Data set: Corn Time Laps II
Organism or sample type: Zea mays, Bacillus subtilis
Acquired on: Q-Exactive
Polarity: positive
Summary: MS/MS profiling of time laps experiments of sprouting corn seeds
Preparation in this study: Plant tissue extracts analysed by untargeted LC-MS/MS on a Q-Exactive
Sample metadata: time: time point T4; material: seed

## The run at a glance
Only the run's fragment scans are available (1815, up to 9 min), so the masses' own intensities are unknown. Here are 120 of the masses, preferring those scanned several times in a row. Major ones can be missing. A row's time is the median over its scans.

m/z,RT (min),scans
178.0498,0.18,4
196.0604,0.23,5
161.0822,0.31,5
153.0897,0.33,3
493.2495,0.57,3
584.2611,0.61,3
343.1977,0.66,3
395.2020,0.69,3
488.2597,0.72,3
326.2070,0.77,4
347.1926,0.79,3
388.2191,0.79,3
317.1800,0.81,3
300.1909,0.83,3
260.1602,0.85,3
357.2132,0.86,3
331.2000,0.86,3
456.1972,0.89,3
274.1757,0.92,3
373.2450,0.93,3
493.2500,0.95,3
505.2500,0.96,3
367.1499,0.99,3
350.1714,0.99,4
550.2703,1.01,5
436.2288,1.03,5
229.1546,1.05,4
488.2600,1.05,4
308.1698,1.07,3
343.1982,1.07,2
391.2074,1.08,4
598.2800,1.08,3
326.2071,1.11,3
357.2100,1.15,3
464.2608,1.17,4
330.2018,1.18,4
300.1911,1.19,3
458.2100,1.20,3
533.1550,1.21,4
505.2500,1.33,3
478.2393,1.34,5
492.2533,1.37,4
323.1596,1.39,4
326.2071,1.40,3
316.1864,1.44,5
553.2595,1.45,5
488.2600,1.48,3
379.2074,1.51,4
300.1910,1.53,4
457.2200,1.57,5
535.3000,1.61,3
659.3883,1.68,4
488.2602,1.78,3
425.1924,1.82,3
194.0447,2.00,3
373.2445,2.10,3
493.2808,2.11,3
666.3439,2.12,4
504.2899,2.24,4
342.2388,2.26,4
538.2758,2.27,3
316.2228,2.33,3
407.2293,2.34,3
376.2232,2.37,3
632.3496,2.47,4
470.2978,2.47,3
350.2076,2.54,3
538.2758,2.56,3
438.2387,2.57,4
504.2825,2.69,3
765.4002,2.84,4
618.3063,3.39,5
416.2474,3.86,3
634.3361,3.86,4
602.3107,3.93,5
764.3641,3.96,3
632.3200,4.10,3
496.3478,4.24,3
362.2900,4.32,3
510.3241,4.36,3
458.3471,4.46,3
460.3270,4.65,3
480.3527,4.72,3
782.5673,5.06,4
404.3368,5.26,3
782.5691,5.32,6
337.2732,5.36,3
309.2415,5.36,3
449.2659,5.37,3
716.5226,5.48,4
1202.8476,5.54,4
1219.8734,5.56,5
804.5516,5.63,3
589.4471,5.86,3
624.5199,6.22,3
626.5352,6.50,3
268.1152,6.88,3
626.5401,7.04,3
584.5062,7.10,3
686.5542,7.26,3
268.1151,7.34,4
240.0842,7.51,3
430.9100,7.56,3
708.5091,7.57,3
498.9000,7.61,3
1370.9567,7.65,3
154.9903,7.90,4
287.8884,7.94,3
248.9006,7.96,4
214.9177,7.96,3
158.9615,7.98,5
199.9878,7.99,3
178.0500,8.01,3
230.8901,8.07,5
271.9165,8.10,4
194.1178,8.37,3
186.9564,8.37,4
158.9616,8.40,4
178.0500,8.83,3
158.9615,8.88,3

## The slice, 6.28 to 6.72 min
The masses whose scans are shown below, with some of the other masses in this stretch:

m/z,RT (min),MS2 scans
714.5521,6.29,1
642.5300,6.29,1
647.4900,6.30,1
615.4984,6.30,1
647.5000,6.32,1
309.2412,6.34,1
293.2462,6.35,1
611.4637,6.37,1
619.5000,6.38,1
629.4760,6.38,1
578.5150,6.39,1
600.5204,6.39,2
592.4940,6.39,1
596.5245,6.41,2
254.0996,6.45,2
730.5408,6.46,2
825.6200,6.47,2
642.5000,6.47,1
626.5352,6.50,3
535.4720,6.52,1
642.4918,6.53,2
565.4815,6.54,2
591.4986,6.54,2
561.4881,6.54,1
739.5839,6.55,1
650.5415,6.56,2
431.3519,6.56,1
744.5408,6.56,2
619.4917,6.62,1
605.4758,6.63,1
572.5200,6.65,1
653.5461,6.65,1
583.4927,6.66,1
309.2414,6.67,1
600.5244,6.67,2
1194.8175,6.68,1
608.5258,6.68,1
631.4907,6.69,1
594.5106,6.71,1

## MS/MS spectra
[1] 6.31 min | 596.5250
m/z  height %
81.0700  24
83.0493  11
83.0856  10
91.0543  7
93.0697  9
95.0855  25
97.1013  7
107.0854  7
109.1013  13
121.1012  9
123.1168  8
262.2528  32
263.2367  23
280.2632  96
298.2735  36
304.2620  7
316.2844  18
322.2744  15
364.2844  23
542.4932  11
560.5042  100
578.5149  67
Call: A weak lead: Cer 36:2;O4, C36H69NO5, [M+H]+.
Peak formulas, by exact mass: 81.0700: C6H9+; 83.0493: C5H7O+; 83.0856: C6H11+; 91.0543: C7H7+; 93.0697: C7H9+; 95.0855: C7H11+; 97.1013: C7H13+; 107.0854: C8H11+; 109.1013: C8H13+; 121.1012: C9H13+; 123.1168: C9H15+; 262.2528: C18H32N+; 263.2367: C18H31O+; 280.2632: C18H34NO+; 298.2735: C18H36NO2+; 304.2620: C20H34NO+; 316.2844: C18H38NO3+; 322.2744: C20H36NO2+; 542.4932: C36H64NO2+ loss of 3 H2O; 560.5042: C36H66NO3+ loss of 2 H2O; 578.5149: C36H68NO4+ loss of H2O

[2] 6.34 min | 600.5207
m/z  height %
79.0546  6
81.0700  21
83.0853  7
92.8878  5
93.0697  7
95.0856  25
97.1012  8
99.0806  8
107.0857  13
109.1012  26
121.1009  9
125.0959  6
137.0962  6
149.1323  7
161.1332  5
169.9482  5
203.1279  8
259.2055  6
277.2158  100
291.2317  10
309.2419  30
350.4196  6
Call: Likely formula C35H66O6 ([M+NH4]+, ion C35H70NO6+). A better scan would help confirm this.
Peak formulas, by exact mass: 79.0546: C6H7+; 81.0700: C6H9+; 83.0853: C6H11+; 93.0697: C7H9+; 95.0856: C7H11+; 97.1012: C7H13+; 99.0806: C6H11O+; 107.0857: C8H11+; 109.1012: C8H13+; 121.1009: C9H13+; 125.0959: C8H13O+; 137.0962: C9H13O+; 149.1323: C11H17+; 161.1332: C12H17+; 203.1279: C10H19O4+; 259.2055: C18H27O+; 277.2158: C18H29O2+; 291.2317: C19H31O2+; 309.2419: C19H33O3+

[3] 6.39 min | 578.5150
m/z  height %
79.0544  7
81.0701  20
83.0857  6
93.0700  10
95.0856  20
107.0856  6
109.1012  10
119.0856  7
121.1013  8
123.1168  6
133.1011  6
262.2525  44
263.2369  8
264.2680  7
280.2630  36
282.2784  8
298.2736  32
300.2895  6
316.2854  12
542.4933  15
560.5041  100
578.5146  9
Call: Likely formula C36H67NO4 ([M+H]+, ion C36H68NO4+).
Peak formulas, by exact mass: 79.0544: C6H7+; 81.0701: C6H9+; 83.0857: C6H11+; 93.0700: C7H9+; 95.0856: C7H11+; 107.0856: C8H11+; 109.1012: C8H13+; 119.0856: C9H11+; 121.1013: C9H13+; 123.1168: C9H15+; 133.1011: C10H13+; 262.2525: C18H32N+; 263.2369: C18H31O+; 264.2680: C18H34N+; 280.2630: C18H34NO+; 282.2784: C18H36NO+; 298.2736: C18H36NO2+; 300.2895: C18H38NO2+; 316.2854: C18H38NO3+; 542.4933: C36H64NO2+ loss of 2 H2O; 560.5041: C36H66NO3+ loss of H2O; 578.5146: precursor

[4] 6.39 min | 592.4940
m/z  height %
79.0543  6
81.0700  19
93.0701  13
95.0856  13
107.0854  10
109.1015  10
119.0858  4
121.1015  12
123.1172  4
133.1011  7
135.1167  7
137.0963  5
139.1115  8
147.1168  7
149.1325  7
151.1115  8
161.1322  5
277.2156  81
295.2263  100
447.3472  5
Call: Likely formula C36H62O5 ([M+NH4]+, ion C36H66NO5+).
Peak formulas, by exact mass: 79.0543: C6H7+; 81.0700: C6H9+; 93.0701: C7H9+; 95.0856: C7H11+; 107.0854: C8H11+; 109.1015: C8H13+; 119.0858: C9H11+; 121.1015: C9H13+; 123.1172: C9H15+; 133.1011: C10H13+; 135.1167: C10H15+; 137.0963: C9H13O+; 139.1115: C9H15O+; 147.1168: C11H15+; 149.1325: C11H17+; 151.1115: C10H15O+; 161.1322: C12H17+; 277.2156: C18H29O2+; 295.2263: C18H31O3+; 447.3472: C28H47O4+

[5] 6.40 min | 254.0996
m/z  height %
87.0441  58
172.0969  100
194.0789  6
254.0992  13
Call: [M+Na]+ of C10H17NO5; best candidate, uncertain: 2-[acetyl(2-acetyloxyethyl)amino]ethyl acetate, CC(=O)OCCN(CCOC(C)=O)C(C)=O.
Structure candidates for C10H17NO5 [M+Na]+, most likely first: 2-[acetyl(2-acetyloxyethyl)amino]ethyl acetate, CC(=O)OCCN(CCOC(C)=O)C(C)=O (65%); not listed (35%)
Peak formulas, by exact mass: 87.0441: C4H7O2+; 172.0969: C8H14NO3+ loss of C2H3NaO2; 194.0789: C8H13NNaO3+ loss of C2H4O2; 254.0992: precursor

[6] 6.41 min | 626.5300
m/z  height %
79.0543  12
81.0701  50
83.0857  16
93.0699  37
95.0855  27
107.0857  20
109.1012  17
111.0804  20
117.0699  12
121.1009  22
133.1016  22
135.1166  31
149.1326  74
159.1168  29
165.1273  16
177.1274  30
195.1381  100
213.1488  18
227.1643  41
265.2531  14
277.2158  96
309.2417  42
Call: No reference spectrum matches. No confident formula. Fragments with one fitting formula: 159.1168 C12H15+, 149.1326 C11H17+, 135.1166 C10H15+, 133.1016 C10H13+, 121.1009 C9H13+, 117.0699 C9H9+, 111.0804 C7H11O+, 109.1012 C8H13+, 107.0857 C8H11+, 95.0855 C7H11+, 93.0699 C7H9+, 83.0857 C6H11+, 81.0701 C6H9+, 79.0543 C6H7+.

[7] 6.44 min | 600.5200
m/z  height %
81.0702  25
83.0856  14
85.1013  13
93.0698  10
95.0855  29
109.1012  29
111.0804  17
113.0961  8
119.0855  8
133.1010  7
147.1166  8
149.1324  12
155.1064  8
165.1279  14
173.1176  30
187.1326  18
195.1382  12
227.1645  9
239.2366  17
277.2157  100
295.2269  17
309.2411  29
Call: Likely formula C35H66O6 ([M+NH4]+, ion C35H70NO6+). A better scan would help confirm this.
Peak formulas, by exact mass: 81.0702: C6H9+; 83.0856: C6H11+; 85.1013: C6H13+; 93.0698: C7H9+; 95.0855: C7H11+; 109.1012: C8H13+; 111.0804: C7H11O+; 113.0961: C7H13O+; 119.0855: C9H11+; 133.1010: C10H13+; 147.1166: C11H15+; 149.1324: C11H17+; 155.1064: C9H15O2+; 165.1279: C11H17O+; 173.1176: C9H17O3+; 187.1326: C10H19O3+; 195.1382: C12H19O2+; 227.1645: C13H23O3+; 239.2366: C16H31O+; 277.2157: C18H29O2+; 295.2269: C18H31O3+; 309.2411: C19H33O3+

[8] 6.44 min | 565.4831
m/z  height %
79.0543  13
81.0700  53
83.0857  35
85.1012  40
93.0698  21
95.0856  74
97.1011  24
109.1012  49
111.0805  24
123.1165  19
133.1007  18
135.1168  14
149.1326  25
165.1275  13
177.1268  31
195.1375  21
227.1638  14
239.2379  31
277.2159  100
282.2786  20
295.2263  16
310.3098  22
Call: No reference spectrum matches. Formula candidates: C35H65O5+ 0.88. Under C35H65O5+: assigned ions: 295.2263 C18H31O3+, 277.2159 C18H29O2+, 239.2379 C16H31O+, 227.1638 C13H23O3+, 195.1375 C12H19O2+, 177.1268 C12H17O+, 165.1275 C11H17O+, 149.1326 C11H17+, 135.1168 C10H15+, 133.1007 C10H13+, 123.1165 C9H15+, 111.0805 C7H11O+, 109.1012 C8H13+, 97.1011 C7H13+, 95.0856 C7H11+, 93.0698 C7H9+, 85.1012 C6H13+, 83.0857 C6H11+, 81.0700 C6H9+, 79.0543 C6H7+.

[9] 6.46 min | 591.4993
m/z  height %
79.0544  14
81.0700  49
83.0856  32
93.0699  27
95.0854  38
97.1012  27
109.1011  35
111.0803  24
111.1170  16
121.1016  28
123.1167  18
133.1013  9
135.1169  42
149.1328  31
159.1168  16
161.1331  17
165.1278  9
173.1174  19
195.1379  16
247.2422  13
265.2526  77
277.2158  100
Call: Ion formula probably C37H67O5+. A better scan would help confirm this.
Peak formulas, by exact mass: 79.0544: C6H7+; 81.0700: C6H9+; 83.0856: C6H11+; 93.0699: C7H9+; 95.0854: C7H11+; 97.1012: C7H13+; 109.1011: C8H13+; 111.0803: C7H11O+; 111.1170: C8H15+; 121.1016: C9H13+; 123.1167: C9H15+; 133.1013: C10H13+; 135.1169: C10H15+; 149.1328: C11H17+; 159.1168: C12H15+; 161.1331: C12H17+; 165.1278: C11H17O+; 173.1174: C9H17O3+; 195.1379: C12H19O2+; 247.2422: C18H31+; 265.2526: C18H33O+; 277.2158: C18H29O2+

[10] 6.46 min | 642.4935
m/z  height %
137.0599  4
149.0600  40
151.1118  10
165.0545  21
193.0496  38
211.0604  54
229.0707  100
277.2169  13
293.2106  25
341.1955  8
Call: Ion formula probably C36H68NO8+.
Structure candidates for C36H64O8 [M+NH4]+, most likely first: CC(C)CCCCCCCCCCOC(=O)C1CC(C(=O)O)C(C(=O)O)CC1C(=O)OCCCCCCCCCCC(C)C (11%); not listed (89%)
Peak formulas, by exact mass: 137.0599: C8H9O2+; 149.0600: C9H9O2+; 151.1118: C10H15O+; 165.0545: C9H9O3+; 193.0496: C10H9O4+; 211.0604: C10H11O5+; 229.0707: C10H13O6+; 277.2169: C18H29O2+; 293.2106: C18H29O3+; 341.1955: C18H29O6+

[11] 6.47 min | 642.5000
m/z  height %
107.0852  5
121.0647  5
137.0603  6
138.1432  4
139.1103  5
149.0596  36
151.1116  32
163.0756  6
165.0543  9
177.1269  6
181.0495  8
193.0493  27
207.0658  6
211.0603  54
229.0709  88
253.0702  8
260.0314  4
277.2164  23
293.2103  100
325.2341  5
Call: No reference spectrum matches. No confident formula. Fragments with one fitting formula: 137.0603 C8H9O2+, 121.0647 C8H9O+, 107.0852 C8H11+.

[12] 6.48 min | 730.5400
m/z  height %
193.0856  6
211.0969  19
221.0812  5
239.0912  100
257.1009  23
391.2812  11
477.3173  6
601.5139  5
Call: Ion formula probably C40H77NO8P+. Class: Glycerophospholipids. A better scan would help confirm this.
Peak formulas, by exact mass: 193.0856: C11H13O3+; 211.0969: C11H15O4+; 221.0812: C12H13O4+; 239.0912: C12H15O5+

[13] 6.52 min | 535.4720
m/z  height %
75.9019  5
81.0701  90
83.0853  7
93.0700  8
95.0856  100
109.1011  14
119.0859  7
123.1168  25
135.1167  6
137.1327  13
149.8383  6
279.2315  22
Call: Ion formula probably C34H63O4+.
Peak formulas, by exact mass: 81.0701: C6H9+; 83.0853: C6H11+; 93.0700: C7H9+; 95.0856: C7H11+; 109.1011: C8H13+; 119.0859: C9H11+; 123.1168: C9H15+; 135.1167: C10H15+; 137.1327: C10H17+; 279.2315: C18H31O2+

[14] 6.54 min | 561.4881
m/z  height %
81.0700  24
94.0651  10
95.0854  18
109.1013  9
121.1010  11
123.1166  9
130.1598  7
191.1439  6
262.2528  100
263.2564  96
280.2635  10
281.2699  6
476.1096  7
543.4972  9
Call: The ion is C36H65O4+. A better scan would help confirm this. Some main peaks are unassigned, so the spectrum may be mixed.

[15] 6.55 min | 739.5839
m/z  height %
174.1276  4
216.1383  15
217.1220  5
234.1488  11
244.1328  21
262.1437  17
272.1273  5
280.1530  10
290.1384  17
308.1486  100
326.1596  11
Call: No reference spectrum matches. Formula candidates: C42H79N2O8+ 0.34.

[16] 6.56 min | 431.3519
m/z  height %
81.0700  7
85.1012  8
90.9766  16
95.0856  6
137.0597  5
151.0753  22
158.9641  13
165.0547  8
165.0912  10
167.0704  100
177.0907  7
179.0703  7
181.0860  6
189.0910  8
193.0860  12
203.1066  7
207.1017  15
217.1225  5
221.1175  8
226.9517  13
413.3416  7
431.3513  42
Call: The ion is C28H47O3+.
Peak formulas, by exact mass: 81.0700: C6H9+; 85.1012: C6H13+; 95.0856: C7H11+; 137.0597: C8H9O2+; 151.0753: C9H11O2+; 165.0547: C9H9O3+; 165.0912: C10H13O2+; 167.0704: C9H11O3+; 177.0907: C11H13O2+; 179.0703: C10H11O3+; 181.0860: C10H13O3+; 189.0910: C12H13O2+; 193.0860: C11H13O3+; 203.1066: C13H15O2+; 207.1017: C12H15O3+; 217.1225: C14H17O2+; 221.1175: C13H17O3+; 413.3416: C28H45O2+ loss of H2O; 431.3513: precursor

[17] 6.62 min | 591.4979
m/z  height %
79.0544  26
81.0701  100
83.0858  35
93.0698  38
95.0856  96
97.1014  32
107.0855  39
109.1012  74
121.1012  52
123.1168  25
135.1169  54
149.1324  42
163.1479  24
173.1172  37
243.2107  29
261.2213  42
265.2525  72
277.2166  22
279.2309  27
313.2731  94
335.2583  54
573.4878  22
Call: Ion formula probably C37H67O5+.
Peak formulas, by exact mass: 79.0544: C6H7+; 81.0701: C6H9+; 83.0858: C6H11+; 93.0698: C7H9+; 95.0856: C7H11+; 97.1014: C7H13+; 107.0855: C8H11+; 109.1012: C8H13+; 121.1012: C9H13+; 123.1168: C9H15+; 135.1169: C10H15+; 149.1324: C11H17+; 163.1479: C12H19+; 173.1172: C9H17O3+; 243.2107: C18H27+; 261.2213: C18H29O+; 265.2525: C18H33O+; 277.2166: C18H29O2+; 279.2309: C18H31O2+; 313.2731: C19H37O3+; 335.2583: C21H35O3+; 573.4878: C37H65O4+ loss of H2O

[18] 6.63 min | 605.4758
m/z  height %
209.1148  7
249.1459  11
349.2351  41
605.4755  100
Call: Ion formula probably C35H66NaO6+.
Peak formulas, by exact mass: 209.1148: C10H18NaO3+; 249.1459: C13H22NaO3+; 349.2351: C19H34NaO4+; 605.4755: precursor

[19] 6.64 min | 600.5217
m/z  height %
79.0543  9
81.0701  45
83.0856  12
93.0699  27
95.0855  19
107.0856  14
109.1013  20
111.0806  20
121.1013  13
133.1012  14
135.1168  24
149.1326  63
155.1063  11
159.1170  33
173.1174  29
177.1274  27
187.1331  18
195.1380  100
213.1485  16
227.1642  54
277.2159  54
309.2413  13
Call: Ion formula probably C35H70NO6+.
Peak formulas, by exact mass: 79.0543: C6H7+; 81.0701: C6H9+; 83.0856: C6H11+; 93.0699: C7H9+; 95.0855: C7H11+; 107.0856: C8H11+; 109.1013: C8H13+; 111.0806: C7H11O+; 121.1013: C9H13+; 133.1012: C10H13+; 135.1168: C10H15+; 149.1326: C11H17+; 155.1063: C9H15O2+; 159.1170: C12H15+; 173.1174: C9H17O3+; 177.1274: C12H17O+; 187.1331: C10H19O3+; 195.1380: C12H19O2+; 213.1485: C12H21O3+; 227.1642: C13H23O3+; 277.2159: C18H29O2+; 309.2413: C19H33O3+

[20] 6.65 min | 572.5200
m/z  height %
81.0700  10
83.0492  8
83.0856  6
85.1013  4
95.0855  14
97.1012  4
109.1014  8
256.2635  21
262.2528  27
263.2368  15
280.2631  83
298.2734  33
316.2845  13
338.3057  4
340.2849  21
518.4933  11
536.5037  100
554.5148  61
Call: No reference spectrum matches. No confident formula. Fragments with one fitting formula: 109.1014 C8H13+, 95.0855 C7H11+, 83.0856 C6H11+, 83.0492 C5H7O+, 81.0700 C6H9+.

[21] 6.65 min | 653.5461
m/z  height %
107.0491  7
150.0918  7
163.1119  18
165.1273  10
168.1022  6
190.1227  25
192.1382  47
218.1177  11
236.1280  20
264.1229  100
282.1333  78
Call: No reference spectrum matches. Formula candidates: C38H73N2O6+ 0.38. Fragments with one fitting formula: 163.1119 C11H15O+, 150.0918 C9H12NO+, 107.0491 C7H7O+.

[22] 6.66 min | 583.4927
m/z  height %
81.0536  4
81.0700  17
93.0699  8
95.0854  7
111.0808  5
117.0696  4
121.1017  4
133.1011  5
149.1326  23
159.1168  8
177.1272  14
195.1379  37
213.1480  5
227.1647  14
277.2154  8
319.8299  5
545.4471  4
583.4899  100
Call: Best formula C35H66O6 as [M+H]+; not identified further.
Peak formulas, by exact mass: 81.0700: C6H9+; 93.0699: C7H9+; 95.0854: C7H11+; 111.0808: C7H11O+; 117.0696: C9H9+; 121.1017: C9H13+; 133.1011: C10H13+; 149.1326: C11H17+; 159.1168: C12H15+; 177.1272: C12H17O+; 195.1379: C12H19O2+; 213.1480: C12H21O3+; 227.1647: C13H23O3+; 277.2154: C18H29O2+; 583.4899: precursor

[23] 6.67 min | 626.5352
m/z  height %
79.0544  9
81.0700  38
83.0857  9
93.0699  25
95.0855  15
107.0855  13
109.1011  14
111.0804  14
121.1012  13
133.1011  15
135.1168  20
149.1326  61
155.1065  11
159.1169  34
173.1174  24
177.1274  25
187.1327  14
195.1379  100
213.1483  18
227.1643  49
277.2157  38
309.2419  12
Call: Likely formula C37H68O6 ([M+NH4]+, ion C37H72NO6+).
Peak formulas, by exact mass: 79.0544: C6H7+; 81.0700: C6H9+; 83.0857: C6H11+; 93.0699: C7H9+; 95.0855: C7H11+; 107.0855: C8H11+; 109.1011: C8H13+; 111.0804: C7H11O+; 121.1012: C9H13+; 133.1011: C10H13+; 135.1168: C10H15+; 149.1326: C11H17+; 155.1065: C9H15O2+; 159.1169: C12H15+; 173.1174: C9H17O3+; 177.1274: C12H17O+; 187.1327: C10H19O3+; 195.1379: C12H19O2+; 213.1483: C12H21O3+; 227.1643: C13H23O3+; 277.2157: C18H29O2+; 309.2419: C19H33O3+

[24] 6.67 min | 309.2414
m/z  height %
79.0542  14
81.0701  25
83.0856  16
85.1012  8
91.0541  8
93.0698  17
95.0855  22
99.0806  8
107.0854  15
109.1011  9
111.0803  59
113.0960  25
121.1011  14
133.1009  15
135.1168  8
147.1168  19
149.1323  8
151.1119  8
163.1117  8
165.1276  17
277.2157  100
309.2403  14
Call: Likely the lipid FA 18:3;O methyl ester (C19H32O3, [M+H]+).
Peak formulas, by exact mass: 79.0542: C6H7+; 81.0701: C6H9+; 83.0856: C6H11+; 85.1012: C6H13+; 91.0541: C7H7+; 93.0698: C7H9+; 95.0855: C7H11+; 99.0806: C6H11O+; 107.0854: C8H11+; 109.1011: C8H13+; 111.0803: C7H11O+; 113.0960: C7H13O+; 121.1011: C9H13+; 133.1009: C10H13+; 135.1168: C10H15+; 147.1168: C11H15+; 149.1323: C11H17+; 151.1119: C10H15O+; 163.1117: C11H15O+; 165.1276: C11H17O+; 277.2157: C18H29O2+ loss of CH4O; 309.2403: precursor

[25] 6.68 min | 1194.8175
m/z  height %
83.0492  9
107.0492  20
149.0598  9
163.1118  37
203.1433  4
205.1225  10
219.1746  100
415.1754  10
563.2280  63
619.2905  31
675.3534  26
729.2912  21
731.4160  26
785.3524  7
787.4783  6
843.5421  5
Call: [M+NH4]+ of C73H108O12, probably Antioxidant 1010, CC(C)(C)c1cc(CCC(=O)OCC(COC(=O)CCc2cc(C(C)(C)C)c(O)c(C(C)(C)C)c2)(COC(=O)CCc2cc(C(C)(C)C)c(O)c(C(C)(C)C)c2)COC(=O)CCc2cc(C(C)(C)C)c(O)c(C(C)(C)C)c2)cc(C(C)(C)C)c1O.
Structure candidates for C73H108O12 [M+NH4]+, most likely first: Antioxidant 1010, CC(C)(C)c1cc(CCC(=O)OCC(COC(=O)CCc2cc(C(C)(C)C)c(O)c(C(C)(C)C)c2)(COC(=O)CCc2cc(C(C)(C)C)c(O)c(C(C)(C)C)c2)COC(=O)CCc2cc(C(C)(C)C)c(O)c(C(C)(C)C)c2)cc(C(C)(C)C)c1O (85%); not listed (15%)
Peak formulas, by exact mass: 83.0492: C5H7O+; 107.0492: C7H7O+ hydroxybenzyl; 149.0598: C9H9O2+; 163.1118: C11H15O+; 203.1433: C14H19O+; 205.1225: C13H17O2+; 219.1746: C15H23O+ (piece *Cc1cc(C(C)(C)C)c(O)c(C(C)(C)C)c1); 415.1754: C23H27O7+; 675.3534: C40H51O9+; 729.2912: C41H45O12+; 731.4160: C44H59O9+; 785.3524: C45H53O12+; 787.4783: C48H67O9+; 843.5421: C52H75O9+

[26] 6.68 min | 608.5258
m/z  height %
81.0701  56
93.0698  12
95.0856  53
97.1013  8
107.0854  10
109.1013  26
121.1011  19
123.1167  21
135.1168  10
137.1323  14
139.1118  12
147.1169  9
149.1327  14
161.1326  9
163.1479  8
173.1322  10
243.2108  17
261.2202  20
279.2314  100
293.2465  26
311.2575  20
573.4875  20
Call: Likely formula C37H66O5 ([M+NH4]+, ion C37H70NO5+).
Peak formulas, by exact mass: 81.0701: C6H9+; 93.0698: C7H9+; 95.0856: C7H11+; 97.1013: C7H13+; 107.0854: C8H11+; 109.1013: C8H13+; 121.1011: C9H13+; 123.1167: C9H15+; 135.1168: C10H15+; 137.1323: C10H17+; 139.1118: C9H15O+; 147.1169: C11H15+; 149.1327: C11H17+; 161.1326: C12H17+; 163.1479: C12H19+; 173.1322: C13H17+; 243.2108: C18H27+; 261.2202: C18H29O+; 279.2314: C18H31O2+; 293.2465: C19H33O2+; 311.2575: C19H35O3+; 573.4875: C37H65O4+ loss of H2O + NH3

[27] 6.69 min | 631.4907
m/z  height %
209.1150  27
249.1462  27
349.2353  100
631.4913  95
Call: Ion formula probably C37H68NaO6+.
Peak formulas, by exact mass: 209.1150: C10H18NaO3+; 249.1462: C13H22NaO3+; 349.2353: C19H34NaO4+; 631.4913: precursor

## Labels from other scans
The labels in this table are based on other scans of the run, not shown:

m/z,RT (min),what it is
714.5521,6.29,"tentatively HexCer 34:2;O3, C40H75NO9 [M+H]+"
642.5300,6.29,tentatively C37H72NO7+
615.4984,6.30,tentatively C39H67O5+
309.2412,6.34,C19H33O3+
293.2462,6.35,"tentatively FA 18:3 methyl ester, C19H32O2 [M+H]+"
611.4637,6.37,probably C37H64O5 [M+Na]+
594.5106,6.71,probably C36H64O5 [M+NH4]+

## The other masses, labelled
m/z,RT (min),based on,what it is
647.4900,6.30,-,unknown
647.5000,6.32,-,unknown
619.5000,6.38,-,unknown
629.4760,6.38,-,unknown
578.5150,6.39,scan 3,probably C36H67NO4 [M+H]+
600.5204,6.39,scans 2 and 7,probably C35H66O6 [M+NH4]+
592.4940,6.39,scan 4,probably C36H62O5 [M+NH4]+
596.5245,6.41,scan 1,"tentatively Cer 36:2;O4, C36H69NO5 [M+H]+"
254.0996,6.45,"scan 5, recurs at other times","tentatively 2-[acetyl(2-acetyloxyethyl)amino]ethyl acetate, C10H17NO5 [M+Na]+, usually a lab contaminant (perhaps background, or a peak's tail)"
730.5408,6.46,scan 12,tentatively C40H77NO8P+
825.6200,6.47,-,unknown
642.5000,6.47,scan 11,unknown
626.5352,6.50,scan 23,probably C37H68O6 [M+NH4]+
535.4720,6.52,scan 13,tentatively C34H63O4+
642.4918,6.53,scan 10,tentatively C36H68NO8+
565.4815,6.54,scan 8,unknown
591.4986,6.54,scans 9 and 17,tentatively C37H67O5+
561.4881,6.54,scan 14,probably C36H65O4+ (the spectrum may be mixed)
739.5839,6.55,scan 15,unknown
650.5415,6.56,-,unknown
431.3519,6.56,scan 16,C28H47O3+
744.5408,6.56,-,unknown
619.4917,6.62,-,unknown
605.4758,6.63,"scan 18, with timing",probably [M+Na]+ of the molecule that gives 583.4927 (C35H66O6)
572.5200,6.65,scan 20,unknown
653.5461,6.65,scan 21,unknown
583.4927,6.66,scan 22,probably C35H66O6 [M+H]+
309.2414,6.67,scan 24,"likely FA 18:3;O methyl ester, C19H32O3 [M+H]+"
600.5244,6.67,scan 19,tentatively C35H70NO6+
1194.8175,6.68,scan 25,"likely Antioxidant 1010, C73H108O12 [M+NH4]+, usually a lab contaminant"
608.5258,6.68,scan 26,probably C37H66O5 [M+NH4]+
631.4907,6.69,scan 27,tentatively C37H68NaO6+

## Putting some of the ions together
- At 6.66 min, 2 masses probably come from one molecule, C35H66O6: 583.4927 [M+H]+ and 605.4758 [M+Na]+.